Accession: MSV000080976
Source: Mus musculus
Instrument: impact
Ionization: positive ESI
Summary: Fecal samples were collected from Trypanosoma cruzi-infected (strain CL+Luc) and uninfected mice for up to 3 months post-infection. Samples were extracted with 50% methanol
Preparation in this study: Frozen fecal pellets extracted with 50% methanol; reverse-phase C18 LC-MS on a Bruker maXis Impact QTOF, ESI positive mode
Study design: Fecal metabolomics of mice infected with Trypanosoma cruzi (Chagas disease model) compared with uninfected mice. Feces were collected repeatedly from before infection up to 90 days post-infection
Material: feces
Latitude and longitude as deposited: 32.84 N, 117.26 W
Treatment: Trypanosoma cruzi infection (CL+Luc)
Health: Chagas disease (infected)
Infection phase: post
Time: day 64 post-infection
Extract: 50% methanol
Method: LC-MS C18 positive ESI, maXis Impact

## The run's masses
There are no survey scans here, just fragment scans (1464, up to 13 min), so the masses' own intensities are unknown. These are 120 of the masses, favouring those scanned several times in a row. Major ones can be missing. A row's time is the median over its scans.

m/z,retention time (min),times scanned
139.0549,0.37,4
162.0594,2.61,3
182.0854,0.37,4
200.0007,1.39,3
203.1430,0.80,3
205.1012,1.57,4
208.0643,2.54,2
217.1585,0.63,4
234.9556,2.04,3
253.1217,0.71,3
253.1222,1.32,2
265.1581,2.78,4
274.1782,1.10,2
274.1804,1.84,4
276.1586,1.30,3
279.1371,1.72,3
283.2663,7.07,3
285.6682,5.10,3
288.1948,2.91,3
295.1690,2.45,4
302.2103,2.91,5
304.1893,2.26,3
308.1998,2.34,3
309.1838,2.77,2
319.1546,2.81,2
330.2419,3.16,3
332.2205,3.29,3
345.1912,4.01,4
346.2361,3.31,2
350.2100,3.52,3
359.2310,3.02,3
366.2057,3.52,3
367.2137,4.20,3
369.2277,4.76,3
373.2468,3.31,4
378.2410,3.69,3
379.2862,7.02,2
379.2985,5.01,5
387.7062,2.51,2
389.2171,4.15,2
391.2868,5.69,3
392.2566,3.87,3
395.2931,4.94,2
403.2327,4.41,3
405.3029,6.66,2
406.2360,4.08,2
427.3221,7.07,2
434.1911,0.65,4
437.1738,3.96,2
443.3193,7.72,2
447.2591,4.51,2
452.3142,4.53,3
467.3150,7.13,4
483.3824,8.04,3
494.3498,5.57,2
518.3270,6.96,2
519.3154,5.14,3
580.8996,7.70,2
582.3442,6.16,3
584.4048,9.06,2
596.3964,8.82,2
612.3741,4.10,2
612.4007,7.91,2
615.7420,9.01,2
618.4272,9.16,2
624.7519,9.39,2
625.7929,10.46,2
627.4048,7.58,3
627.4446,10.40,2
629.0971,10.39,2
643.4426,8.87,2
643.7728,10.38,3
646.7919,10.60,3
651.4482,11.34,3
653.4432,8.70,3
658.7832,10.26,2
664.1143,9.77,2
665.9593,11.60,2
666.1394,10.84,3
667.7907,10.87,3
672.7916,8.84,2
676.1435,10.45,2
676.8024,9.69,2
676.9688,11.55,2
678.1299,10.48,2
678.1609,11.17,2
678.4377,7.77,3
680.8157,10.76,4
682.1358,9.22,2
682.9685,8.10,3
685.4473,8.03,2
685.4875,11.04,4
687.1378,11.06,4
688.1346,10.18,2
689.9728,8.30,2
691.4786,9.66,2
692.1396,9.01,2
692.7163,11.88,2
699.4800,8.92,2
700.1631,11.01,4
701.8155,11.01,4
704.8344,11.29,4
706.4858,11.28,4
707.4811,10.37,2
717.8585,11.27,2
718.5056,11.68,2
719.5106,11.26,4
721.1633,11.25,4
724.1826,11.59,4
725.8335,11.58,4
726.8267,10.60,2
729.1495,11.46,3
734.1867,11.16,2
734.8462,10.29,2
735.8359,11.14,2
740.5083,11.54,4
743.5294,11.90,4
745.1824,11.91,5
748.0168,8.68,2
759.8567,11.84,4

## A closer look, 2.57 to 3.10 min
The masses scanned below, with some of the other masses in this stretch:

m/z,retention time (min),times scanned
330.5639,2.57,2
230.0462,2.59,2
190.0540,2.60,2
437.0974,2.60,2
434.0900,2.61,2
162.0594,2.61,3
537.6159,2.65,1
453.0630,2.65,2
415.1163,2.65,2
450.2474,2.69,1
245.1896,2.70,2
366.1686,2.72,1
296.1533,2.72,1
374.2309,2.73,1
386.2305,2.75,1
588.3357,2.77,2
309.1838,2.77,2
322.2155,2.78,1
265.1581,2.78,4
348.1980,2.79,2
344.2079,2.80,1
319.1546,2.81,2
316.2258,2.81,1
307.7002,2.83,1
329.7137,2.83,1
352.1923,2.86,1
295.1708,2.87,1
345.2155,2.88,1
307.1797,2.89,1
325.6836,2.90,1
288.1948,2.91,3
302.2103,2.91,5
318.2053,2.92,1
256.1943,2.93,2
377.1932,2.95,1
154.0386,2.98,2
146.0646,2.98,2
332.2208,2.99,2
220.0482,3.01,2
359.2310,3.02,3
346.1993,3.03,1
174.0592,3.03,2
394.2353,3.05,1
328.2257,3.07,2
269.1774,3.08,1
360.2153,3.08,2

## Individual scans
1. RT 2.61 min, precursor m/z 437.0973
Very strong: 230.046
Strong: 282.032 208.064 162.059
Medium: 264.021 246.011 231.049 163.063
Tentative composition C20H18N2NaO8+.

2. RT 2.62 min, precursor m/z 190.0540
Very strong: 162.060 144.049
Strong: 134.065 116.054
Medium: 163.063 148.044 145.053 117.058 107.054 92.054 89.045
Reads as metal adduct ion.

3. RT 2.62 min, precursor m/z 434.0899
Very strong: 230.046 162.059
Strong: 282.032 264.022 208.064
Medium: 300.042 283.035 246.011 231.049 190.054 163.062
Ranked ion formulas (unconfirmed): C15H20N3O10S+, score 0.17. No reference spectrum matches.

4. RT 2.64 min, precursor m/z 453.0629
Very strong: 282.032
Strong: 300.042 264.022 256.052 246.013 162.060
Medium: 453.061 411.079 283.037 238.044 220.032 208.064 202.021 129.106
Ranked ion formulas (unconfirmed): C18H17N2O10S+, score 0.20. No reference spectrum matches.

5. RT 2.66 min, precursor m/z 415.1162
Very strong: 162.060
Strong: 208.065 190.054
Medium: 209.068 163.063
The ion is C20H19N2O8+.

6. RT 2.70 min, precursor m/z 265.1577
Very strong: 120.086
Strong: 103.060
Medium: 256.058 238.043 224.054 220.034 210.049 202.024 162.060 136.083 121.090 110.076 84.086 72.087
Tentative composition C14H21N2O3+. Much of the strong signal is not assigned to this ion.

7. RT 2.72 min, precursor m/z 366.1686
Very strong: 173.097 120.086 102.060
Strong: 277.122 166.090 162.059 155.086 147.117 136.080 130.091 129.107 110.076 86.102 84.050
The ion is C17H24N3O6+. Much of the strong signal is not assigned to this ion.

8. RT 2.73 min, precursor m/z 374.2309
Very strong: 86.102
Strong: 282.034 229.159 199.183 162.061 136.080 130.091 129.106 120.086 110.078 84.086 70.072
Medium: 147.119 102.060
Tentative composition C17H32N3O6+. This scan alone may not settle the call. Much of the strong signal is not assigned to this ion.

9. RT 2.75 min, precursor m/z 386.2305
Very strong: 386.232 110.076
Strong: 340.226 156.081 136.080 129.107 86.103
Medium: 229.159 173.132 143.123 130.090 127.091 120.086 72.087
Mass differences fit CH2O2 to 340.226. Tentative composition C18H32N3O6+. This scan alone may not settle the call.

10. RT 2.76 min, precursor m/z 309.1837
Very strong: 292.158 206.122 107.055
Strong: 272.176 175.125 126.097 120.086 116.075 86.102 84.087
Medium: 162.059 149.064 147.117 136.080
Mass differences fit NH3 to 292.158. Tentative composition C16H25N2O4+. This scan alone may not settle the call. Much of the strong signal is not assigned to this ion.

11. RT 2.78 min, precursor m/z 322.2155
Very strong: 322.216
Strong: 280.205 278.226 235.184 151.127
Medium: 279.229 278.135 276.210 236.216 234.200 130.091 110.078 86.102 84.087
Mass differences fit C2H2O to 280.205, CO2 to 278.226, CH2O2 to 276.210. No confident formula. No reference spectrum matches.

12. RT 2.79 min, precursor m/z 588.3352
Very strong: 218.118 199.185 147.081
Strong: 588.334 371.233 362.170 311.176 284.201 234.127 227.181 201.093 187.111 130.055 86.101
C25H46N7O9+; most likely C25H45N7O9 as [M+H]+. No structure assigned. This scan alone may not settle the call.

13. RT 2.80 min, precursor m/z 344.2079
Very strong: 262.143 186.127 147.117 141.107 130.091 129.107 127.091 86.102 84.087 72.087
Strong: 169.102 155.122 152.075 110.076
No confident formula. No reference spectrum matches.

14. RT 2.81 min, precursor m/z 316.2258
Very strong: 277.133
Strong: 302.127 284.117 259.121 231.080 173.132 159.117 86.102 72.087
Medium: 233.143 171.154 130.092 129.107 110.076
Tentative composition C15H30N3O4+. This scan alone may not settle the call. Much of the strong signal is not assigned to this ion.

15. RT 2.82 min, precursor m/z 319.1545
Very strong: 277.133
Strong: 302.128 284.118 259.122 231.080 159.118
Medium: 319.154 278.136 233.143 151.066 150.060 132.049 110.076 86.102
Mass differences fit NH3 to 302.128, H2O + NH3 to 284.118. Tentative composition C14H19N6O3+. This scan alone may not settle the call.

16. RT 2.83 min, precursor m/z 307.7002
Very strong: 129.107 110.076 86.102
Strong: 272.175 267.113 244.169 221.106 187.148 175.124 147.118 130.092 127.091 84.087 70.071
No confident formula. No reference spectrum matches.

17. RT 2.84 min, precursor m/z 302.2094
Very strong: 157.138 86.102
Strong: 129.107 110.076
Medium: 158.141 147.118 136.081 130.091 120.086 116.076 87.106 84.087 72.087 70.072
Tentative composition C14H28N3O4+. This scan alone may not settle the call. Much of the strong signal is not assigned to this ion.

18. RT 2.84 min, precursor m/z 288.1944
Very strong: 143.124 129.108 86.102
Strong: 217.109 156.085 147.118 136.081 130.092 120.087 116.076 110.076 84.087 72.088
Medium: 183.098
The ion is C13H26N3O4+. This scan alone may not settle the call. Much of the strong signal is not assigned to this ion.

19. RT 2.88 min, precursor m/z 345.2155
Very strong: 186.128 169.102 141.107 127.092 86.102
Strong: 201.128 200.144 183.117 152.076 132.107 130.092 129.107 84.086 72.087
Tentative composition C15H29N4O5+. This scan alone may not settle the call. Much of the strong signal is not assigned to this ion.

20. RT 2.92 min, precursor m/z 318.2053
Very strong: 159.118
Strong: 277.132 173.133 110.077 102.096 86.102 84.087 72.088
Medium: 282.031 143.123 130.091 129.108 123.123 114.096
Tentative composition C14H28N3O5+. This scan alone may not settle the call. Much of the strong signal is not assigned to this ion.

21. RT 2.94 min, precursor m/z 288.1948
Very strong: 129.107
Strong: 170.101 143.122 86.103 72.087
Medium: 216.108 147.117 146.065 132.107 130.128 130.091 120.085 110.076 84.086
C13H26N3O4+; most likely C13H25N3O4 as [M+H]+. No structure assigned. Much of the strong signal is not assigned to this ion.

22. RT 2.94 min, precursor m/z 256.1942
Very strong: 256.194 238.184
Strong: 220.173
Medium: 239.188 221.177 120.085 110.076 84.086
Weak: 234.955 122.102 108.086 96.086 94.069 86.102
Mass differences fit H2O to 238.184, 2 H2O to 220.173. Tentative composition C14H26NO3+. This scan alone may not settle the call.

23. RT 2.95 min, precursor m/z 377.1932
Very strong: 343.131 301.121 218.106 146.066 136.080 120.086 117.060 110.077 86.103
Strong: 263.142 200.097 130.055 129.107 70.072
The ion is C16H29N2O8+. This scan alone may not settle the call.

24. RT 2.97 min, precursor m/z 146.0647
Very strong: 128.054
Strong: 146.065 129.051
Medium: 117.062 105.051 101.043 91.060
Mass differences fit H2O to 128.054. C6H12NOS+; most likely C6H11NOS as [M+H]+. No structure assigned. This scan alone may not settle the call.

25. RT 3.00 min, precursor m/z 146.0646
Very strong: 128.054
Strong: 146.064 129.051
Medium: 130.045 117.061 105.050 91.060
Mass differences fit H2O to 128.054. C6H12NOS+; most likely C6H11NOS as [M+H]+. No structure assigned. This scan alone may not settle the call.

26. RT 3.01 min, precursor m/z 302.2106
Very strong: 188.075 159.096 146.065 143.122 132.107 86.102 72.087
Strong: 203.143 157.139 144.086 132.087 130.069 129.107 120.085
Tentative composition C14H28N3O4+. This scan alone may not settle the call. Much of the strong signal is not assigned to this ion.

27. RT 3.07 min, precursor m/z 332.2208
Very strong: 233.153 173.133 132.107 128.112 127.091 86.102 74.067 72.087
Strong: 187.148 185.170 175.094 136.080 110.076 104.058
Tentative composition C15H30N3O5+. Much of the strong signal is not assigned to this ion.

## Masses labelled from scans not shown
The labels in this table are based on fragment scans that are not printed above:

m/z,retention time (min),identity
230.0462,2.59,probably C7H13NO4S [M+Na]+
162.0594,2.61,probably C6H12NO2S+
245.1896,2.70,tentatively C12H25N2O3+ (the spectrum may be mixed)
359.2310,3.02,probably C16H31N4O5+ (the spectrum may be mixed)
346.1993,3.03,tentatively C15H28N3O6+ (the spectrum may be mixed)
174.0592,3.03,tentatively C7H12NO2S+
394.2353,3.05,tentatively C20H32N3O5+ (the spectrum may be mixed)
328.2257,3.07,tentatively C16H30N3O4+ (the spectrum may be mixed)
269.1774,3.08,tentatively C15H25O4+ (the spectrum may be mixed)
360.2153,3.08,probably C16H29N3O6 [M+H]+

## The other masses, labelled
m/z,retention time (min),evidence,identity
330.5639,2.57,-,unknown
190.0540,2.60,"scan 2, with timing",probably [M+H-H2O]+ of the molecule that gives 230.0462 (C7H13NO4S)
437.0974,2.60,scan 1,tentatively C20H18N2NaO8+
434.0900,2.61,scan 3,unknown
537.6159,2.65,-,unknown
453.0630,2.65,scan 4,unknown
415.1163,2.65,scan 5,probably C20H19N2O8+
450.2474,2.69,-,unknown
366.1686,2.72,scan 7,probably C17H24N3O6+ (the spectrum may be mixed)
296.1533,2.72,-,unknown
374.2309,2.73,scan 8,tentatively C17H32N3O6+ (the spectrum may be mixed)
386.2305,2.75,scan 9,tentatively C18H32N3O6+
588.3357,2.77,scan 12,probably C25H45N7O9 [M+H]+
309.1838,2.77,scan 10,tentatively C16H25N2O4+ (the spectrum may be mixed)
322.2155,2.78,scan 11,unknown
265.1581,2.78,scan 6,tentatively C14H21N2O3+ (the spectrum may be mixed)
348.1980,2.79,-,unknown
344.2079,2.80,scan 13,unknown
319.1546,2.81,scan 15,tentatively C14H19N6O3+
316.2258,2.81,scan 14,tentatively C15H30N3O4+ (the spectrum may be mixed)
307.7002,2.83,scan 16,unknown
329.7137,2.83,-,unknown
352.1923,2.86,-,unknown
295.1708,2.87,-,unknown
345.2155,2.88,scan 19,tentatively C15H29N4O5+ (the spectrum may be mixed)
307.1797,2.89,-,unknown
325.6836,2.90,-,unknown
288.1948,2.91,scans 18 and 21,probably C13H25N3O4 [M+H]+ (the spectrum may be mixed)
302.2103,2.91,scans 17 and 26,tentatively C14H28N3O4+ (the spectrum may be mixed)
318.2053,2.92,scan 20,tentatively C14H28N3O5+ (the spectrum may be mixed)
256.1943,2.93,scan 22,tentatively C14H26NO3+
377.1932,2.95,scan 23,probably C16H29N2O8+
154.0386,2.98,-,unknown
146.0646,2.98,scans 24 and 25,probably C6H11NOS [M+H]+
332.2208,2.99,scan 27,tentatively C15H30N3O5+ (the spectrum may be mixed)
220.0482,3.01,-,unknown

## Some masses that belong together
- At 2.59 min, 2 masses probably come from one molecule, C7H13NO4S: 230.0462 [M+Na]+ and 190.0540 [M+H-H2O]+.